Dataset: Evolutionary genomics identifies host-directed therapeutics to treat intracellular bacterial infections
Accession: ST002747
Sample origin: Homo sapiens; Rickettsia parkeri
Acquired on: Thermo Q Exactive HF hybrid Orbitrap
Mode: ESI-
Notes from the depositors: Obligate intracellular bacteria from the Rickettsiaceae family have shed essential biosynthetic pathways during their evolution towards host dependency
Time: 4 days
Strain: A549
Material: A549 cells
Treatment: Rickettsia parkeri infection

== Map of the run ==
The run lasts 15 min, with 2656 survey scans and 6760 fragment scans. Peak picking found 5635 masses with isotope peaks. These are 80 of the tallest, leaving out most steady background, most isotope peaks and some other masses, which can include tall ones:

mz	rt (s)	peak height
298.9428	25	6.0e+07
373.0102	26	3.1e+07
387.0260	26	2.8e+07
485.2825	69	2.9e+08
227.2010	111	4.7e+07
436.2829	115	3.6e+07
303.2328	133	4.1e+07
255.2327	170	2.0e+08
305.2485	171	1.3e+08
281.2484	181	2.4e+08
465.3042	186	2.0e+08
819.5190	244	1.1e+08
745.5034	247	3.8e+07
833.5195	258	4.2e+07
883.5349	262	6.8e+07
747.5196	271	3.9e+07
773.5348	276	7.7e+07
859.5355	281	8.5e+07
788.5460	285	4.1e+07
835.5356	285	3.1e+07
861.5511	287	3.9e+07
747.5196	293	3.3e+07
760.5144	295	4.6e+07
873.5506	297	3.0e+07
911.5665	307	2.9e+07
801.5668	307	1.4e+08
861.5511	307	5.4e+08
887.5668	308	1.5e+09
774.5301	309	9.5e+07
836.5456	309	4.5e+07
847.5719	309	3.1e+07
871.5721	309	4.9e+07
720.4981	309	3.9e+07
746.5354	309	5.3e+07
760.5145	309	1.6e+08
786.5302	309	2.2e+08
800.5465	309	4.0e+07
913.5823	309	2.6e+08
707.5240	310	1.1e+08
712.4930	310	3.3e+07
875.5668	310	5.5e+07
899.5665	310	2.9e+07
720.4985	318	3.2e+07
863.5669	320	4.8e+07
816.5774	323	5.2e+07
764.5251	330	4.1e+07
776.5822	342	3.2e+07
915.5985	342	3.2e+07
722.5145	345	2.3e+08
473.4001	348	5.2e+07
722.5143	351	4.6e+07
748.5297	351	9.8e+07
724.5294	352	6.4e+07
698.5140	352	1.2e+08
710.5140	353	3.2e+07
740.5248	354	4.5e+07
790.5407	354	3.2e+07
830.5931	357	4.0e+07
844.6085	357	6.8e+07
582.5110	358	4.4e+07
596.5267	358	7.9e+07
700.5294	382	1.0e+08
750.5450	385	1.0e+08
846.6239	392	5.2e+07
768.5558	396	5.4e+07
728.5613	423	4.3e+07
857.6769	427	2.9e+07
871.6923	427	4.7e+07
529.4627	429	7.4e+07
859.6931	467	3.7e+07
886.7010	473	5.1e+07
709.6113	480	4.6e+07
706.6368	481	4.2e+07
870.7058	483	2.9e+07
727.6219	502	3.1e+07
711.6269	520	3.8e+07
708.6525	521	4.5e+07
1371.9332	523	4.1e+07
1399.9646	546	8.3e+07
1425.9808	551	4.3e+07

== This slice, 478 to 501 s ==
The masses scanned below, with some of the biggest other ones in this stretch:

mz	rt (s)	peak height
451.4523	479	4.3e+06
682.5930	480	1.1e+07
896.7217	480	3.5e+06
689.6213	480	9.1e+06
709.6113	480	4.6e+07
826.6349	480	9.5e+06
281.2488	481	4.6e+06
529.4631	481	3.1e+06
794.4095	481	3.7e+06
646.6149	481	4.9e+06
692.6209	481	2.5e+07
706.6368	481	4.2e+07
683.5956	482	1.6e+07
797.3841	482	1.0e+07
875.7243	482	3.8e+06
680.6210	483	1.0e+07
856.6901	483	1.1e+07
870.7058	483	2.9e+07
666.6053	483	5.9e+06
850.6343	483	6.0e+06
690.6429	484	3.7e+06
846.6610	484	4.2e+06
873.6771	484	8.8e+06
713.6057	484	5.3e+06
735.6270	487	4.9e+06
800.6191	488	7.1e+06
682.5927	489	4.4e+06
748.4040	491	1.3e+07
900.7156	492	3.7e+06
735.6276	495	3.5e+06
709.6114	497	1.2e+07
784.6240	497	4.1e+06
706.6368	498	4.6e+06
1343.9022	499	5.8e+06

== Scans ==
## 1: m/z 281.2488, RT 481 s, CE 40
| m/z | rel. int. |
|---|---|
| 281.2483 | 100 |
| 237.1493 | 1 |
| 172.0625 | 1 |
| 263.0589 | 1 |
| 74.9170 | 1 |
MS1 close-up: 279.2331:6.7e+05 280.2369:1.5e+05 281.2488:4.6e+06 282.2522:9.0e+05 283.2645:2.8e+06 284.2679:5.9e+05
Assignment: The ion is C18H33O2-. May be an in-source fragment.

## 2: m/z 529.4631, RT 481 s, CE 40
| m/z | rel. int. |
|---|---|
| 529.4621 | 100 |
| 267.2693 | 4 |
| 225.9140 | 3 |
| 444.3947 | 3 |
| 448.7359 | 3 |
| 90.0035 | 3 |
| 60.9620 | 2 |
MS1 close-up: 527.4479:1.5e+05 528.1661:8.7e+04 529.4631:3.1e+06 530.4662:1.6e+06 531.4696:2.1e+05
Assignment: Ion formula probably C35H61O3-. This scan alone may not settle the call.

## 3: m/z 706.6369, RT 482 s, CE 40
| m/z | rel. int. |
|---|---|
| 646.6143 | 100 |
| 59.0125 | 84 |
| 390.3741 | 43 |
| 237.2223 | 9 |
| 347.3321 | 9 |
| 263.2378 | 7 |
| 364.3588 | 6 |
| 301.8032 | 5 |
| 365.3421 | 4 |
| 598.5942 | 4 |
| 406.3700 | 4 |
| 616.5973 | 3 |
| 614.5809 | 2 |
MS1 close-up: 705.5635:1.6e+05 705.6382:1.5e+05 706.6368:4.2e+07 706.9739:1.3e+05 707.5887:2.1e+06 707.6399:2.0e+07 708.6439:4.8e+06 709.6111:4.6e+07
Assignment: The ion is C44H84NO5-. Estimated probability 1.00. Likely class: Sphingolipids.
Peaks:
  646.6143: C42H80NO3- (loss of C2H4O2)
  598.5942: C41H76NO-
  390.3741: C26H48NO-
  365.3421: C24H45O2-
  364.3588: C24H46NO-
  347.3321: C24H43O-
  263.2378: C18H31O-
  237.2223: C16H29O-

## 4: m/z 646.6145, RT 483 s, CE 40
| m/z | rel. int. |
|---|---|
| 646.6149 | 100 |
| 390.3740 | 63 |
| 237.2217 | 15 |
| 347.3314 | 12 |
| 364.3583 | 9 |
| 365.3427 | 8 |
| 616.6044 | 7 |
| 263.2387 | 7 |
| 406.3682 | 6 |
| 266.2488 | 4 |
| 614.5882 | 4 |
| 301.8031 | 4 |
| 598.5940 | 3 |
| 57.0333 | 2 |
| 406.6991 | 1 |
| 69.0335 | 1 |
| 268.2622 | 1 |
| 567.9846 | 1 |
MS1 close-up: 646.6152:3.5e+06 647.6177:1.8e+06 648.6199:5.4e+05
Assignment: Elutes with scan 3, and the two masses fit one molecule, C42H81NO3, as [M+CH3COO]- there and [M-H]- here. So this ion is probably C42H80NO3-.
Peaks:
  646.6149: precursor
  616.6044: C41H78NO2- (loss of CH2O)
  614.5882: C41H76NO2- (loss of CH4O)
  598.5940: C41H76NO- (loss of CH4O2)
  406.3682: C26H48NO2-
  390.3740: C26H48NO-
  365.3427: C24H45O2-
  364.3583: C24H46NO-
  347.3314: C24H43O-
  266.2488: C17H32NO-
  237.2217: C16H29O-

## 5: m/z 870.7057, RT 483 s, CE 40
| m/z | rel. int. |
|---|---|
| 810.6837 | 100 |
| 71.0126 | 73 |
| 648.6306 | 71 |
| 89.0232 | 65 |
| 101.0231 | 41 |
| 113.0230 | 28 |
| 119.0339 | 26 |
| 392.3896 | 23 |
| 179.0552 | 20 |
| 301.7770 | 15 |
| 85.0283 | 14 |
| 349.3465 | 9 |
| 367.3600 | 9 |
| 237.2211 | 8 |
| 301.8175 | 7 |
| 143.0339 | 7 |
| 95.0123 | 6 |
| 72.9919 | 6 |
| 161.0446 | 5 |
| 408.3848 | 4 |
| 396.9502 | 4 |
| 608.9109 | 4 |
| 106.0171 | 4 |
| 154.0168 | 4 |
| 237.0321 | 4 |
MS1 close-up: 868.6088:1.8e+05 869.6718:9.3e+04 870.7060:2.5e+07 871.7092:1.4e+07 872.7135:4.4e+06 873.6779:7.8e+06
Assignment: [M+CH3COO]- of HexCer 42:1;O2, C48H93NO8. Estimated probability 0.98.
Peaks:
  810.6837: C48H92NO8- (loss of C2H4O2)
  648.6306: C42H82NO3-
  408.3848: C26H50NO2-
  392.3896: C26H50NO-
  349.3465: C24H45O-
  237.2211: C16H29O-
  179.0552: C6H11O6-
  161.0446: C6H9O5-
  143.0339: C6H7O4-
  119.0339: C4H7O4-

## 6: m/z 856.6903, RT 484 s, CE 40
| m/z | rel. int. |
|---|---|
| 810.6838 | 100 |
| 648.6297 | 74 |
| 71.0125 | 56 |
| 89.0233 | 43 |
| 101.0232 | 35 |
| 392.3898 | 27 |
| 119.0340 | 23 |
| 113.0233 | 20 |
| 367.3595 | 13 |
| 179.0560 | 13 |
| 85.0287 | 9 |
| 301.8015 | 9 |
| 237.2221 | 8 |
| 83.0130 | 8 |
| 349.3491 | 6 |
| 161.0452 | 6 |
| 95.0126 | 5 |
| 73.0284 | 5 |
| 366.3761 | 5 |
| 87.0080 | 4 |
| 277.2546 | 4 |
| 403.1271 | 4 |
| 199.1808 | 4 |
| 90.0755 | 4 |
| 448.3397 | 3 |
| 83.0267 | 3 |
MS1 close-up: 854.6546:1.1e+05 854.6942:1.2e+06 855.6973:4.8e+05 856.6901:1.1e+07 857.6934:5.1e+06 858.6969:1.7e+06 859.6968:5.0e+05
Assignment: Appears at about the same time as scan 5, and together they fit one molecule, C48H93NO8, as [M+CH3COO]- there and [M+HCOO]- here. That would make the ion C49H94NO10-.
Peaks:
  810.6838: C48H92NO8- (loss of CH2O2)
  648.6297: C42H82NO3-
  392.3898: C26H50NO-
  237.2221: C16H29O-
  179.0560: C6H11O6-
  161.0452: C6H9O5-
  119.0340: C4H7O4-
  113.0233: C5H5O3-
  87.0080: C3H3O3-
  85.0287: C4H5O2-
  83.0130: C4H3O2-
  73.0284: C3H5O2-

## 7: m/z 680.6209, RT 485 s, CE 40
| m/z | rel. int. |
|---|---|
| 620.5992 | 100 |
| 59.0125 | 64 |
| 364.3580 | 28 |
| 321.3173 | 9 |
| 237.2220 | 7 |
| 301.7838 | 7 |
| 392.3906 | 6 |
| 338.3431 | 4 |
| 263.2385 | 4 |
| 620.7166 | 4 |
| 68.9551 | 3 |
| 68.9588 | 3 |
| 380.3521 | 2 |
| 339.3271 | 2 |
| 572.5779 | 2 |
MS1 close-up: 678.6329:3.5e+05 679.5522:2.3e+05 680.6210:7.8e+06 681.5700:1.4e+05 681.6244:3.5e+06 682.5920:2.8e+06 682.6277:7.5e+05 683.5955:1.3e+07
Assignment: The ion is C42H82NO5-. Estimated probability 1.00.
Peaks:
  620.5992: C40H78NO3- (loss of C2H4O2)
  364.3580: C24H46NO-
  237.2220: C16H29O-

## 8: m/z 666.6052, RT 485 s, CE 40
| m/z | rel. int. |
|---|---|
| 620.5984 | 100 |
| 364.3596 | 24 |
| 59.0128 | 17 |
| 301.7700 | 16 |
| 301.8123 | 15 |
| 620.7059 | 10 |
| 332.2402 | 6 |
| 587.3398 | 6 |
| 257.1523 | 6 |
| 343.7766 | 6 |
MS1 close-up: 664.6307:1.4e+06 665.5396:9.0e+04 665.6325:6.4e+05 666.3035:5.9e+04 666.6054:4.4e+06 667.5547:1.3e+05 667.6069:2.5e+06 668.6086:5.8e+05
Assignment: Elutes with scan 7, and the two masses fit one molecule, C40H79NO3, as [M+CH3COO]- there and [M+HCOO]- here. The ion is then C41H80NO5-.
Peaks:
  620.5984: C40H78NO3- (loss of CH2O2)
  59.0128: C2H3O2-

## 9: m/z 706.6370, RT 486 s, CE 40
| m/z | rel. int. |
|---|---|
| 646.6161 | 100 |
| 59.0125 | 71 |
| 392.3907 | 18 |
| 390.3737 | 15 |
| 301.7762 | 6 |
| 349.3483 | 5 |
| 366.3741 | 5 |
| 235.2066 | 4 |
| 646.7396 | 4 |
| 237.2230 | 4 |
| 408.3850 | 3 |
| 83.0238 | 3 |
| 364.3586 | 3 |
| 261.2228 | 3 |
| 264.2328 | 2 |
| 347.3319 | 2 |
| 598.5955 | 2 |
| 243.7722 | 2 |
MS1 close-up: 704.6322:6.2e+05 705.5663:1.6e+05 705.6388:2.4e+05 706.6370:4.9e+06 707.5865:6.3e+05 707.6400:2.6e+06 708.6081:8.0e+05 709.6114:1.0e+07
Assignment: The ion is C44H84NO5-.

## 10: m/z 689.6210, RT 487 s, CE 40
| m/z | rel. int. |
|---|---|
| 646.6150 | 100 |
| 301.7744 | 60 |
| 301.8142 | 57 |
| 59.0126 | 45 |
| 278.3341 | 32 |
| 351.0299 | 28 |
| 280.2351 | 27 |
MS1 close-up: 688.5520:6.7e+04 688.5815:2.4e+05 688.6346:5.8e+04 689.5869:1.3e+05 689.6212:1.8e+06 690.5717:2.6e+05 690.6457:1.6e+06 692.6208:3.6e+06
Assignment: Likely inorganic or metal-containing ion. This scan alone may not settle the call. Estimated probability 0.78.

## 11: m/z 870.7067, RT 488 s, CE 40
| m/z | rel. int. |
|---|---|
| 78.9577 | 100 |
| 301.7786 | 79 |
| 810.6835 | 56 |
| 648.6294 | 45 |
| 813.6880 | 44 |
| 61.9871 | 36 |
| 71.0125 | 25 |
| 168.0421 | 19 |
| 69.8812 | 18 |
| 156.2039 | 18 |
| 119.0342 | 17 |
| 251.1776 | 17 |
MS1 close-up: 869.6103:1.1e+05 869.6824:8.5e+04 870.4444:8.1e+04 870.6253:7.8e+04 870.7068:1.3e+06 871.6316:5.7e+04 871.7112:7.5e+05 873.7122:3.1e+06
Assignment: Ion formula probably C50H96NO10-.

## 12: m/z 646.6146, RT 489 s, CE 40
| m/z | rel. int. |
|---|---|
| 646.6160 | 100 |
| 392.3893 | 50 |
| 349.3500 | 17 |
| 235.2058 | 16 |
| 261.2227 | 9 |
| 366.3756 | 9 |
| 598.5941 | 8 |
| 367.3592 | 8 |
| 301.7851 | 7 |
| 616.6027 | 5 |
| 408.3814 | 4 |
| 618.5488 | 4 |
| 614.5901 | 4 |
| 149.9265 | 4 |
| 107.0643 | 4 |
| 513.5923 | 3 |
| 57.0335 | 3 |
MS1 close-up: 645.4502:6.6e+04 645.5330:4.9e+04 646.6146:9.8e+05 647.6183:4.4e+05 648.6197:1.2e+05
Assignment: Comes out with scan 3, and together they fit one molecule, C42H81NO3, as [M+CH3COO]- there and [M-H]- here. Tentatively the lipid Cer 42:2;O2 (C42H81NO3, [M-H]-). Estimated probability 0.62.
Peaks:
  646.6160: precursor
  616.6027: C41H78NO2- (loss of CH2O)
  598.5941: C41H76NO- (loss of CH4O2)
  392.3893: C26H50NO-
  261.2227: C18H29O-
  235.2058: C16H27O-
  57.0335: C3H5O-

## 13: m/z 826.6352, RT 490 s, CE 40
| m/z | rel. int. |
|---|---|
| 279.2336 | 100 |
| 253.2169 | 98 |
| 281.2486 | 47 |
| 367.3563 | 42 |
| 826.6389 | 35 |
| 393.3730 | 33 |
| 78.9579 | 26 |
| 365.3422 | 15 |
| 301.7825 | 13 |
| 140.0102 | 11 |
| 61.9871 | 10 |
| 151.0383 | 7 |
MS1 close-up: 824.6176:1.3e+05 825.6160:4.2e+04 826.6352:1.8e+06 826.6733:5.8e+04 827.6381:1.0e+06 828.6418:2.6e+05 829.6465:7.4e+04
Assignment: Fragments are those of a phosphatidylethanolamine. Mass fits PE 42:2, C47H90NO8P, as [M-H]-. Only the total of carbons and double bonds is known.
Peaks:
  826.6389: precursor
  393.3730: C26H49O2-
  367.3563: C24H47O2-
  365.3422: C24H45O2-
  281.2486: C18H33O2-
  253.2169: C16H29O2-

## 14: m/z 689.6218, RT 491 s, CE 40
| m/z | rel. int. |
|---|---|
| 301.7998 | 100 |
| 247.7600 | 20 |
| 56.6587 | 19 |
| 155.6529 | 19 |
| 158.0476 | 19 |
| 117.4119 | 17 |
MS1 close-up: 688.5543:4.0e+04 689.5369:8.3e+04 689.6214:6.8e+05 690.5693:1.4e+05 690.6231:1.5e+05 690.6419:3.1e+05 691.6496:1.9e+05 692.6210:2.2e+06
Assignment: Likely inorganic or metal-containing ion. This scan alone may not settle the call. Estimated probability 0.78.

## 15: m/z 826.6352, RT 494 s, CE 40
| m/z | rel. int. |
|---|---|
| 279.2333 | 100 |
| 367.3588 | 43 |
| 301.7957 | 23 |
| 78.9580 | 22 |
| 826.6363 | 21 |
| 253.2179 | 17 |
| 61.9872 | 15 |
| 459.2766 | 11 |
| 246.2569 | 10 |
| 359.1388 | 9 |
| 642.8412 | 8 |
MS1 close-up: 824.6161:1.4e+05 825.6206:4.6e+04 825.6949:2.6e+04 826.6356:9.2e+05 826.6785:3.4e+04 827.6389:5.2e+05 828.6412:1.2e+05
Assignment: Ion formula probably C47H89NO8P-. Estimated probability 0.87. Likely class: Glycerophospholipids.
Peaks:
  826.6363: precursor
  279.2333: C18H31O2-
  78.9580: O3P-

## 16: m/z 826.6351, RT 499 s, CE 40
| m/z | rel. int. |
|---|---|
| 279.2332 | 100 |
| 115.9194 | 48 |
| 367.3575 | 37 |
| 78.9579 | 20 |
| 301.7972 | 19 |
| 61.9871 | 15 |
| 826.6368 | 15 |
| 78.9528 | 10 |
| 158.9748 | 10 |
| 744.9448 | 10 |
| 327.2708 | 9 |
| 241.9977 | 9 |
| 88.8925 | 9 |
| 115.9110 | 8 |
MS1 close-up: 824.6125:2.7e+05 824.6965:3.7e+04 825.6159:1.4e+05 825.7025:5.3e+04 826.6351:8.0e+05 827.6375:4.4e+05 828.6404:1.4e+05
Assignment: Ion formula probably C47H89NO8P-. This scan alone may not settle the call. Estimated probability 0.73.
Peaks:
  826.6368: precursor
  367.3575: C24H47O2-
  279.2332: C18H31O2-

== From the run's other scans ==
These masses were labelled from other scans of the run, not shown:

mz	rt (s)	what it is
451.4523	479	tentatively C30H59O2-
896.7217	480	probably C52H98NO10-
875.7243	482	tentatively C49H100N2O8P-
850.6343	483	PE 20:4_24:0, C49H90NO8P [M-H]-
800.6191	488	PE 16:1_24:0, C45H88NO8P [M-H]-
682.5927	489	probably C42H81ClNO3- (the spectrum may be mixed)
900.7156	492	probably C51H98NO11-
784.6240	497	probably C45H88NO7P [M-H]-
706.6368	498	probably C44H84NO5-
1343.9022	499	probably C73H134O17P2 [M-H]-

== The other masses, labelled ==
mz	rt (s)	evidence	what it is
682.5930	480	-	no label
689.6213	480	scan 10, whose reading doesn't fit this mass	no label
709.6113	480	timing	probably [M+NO3]- of the molecule that gives 646.6149 (tentatively Cer 42:2;O2)
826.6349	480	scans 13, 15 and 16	PE 42:2, C47H90NO8P [M-H]-
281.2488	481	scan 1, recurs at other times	probably C18H33O2- (perhaps background, or a peak's tail)
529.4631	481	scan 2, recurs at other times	tentatively C35H61O3- (perhaps background, or a peak's tail)
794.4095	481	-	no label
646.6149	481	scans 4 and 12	tentatively Cer 42:2;O2, C42H81NO3 [M-H]-
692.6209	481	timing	probably [M+HCOO]- of the molecule that gives 646.6149 (tentatively Cer 42:2;O2)
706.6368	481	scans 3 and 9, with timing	probably [M+CH3COO]- of the molecule that gives 646.6149 (tentatively Cer 42:2;O2)
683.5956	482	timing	probably [M+NO3]- of the molecule that gives 680.6210 (C40H79NO3)
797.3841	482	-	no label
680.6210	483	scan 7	C42H82NO5-, which with 666.6053 and 683.5956 fits [M+CH3COO]- of C40H79NO3
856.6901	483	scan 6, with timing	probably [M+HCOO]- of the molecule that gives 870.7058 (HexCer 42:1;O2)
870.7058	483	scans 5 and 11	HexCer 42:1;O2, C48H93NO8 [M+CH3COO]-
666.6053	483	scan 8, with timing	probably [M+HCOO]- of the molecule that gives 680.6210 (C40H79NO3)
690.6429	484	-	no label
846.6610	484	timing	probably [M+Cl]- of the molecule that gives 870.7058 (HexCer 42:1;O2)
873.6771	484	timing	probably [M+NO3]- of the molecule that gives 870.7058 (HexCer 42:1;O2)
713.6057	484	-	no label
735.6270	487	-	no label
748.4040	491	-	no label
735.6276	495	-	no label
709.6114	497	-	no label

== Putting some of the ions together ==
- At 481 s, 4 masses probably come from one molecule, tentatively Cer 42:2;O2 (C42H81NO3): 646.6149 [M-H]-, 692.6209 [M+HCOO]-, 706.6368 [M+CH3COO]- and 709.6113 [M+NO3]-.
- At 483 s, 4 masses probably come from one molecule, HexCer 42:1;O2 (C48H93NO8): 870.7058 [M+CH3COO]-, 856.6901 [M+HCOO]-, 846.6610 [M+Cl]- and 873.6771 [M+NO3]-.
- At 483 s, 3 masses probably come from one molecule, C40H79NO3: 680.6210 [M+CH3COO]-, 666.6053 [M+HCOO]- and 683.5956 [M+NO3]-.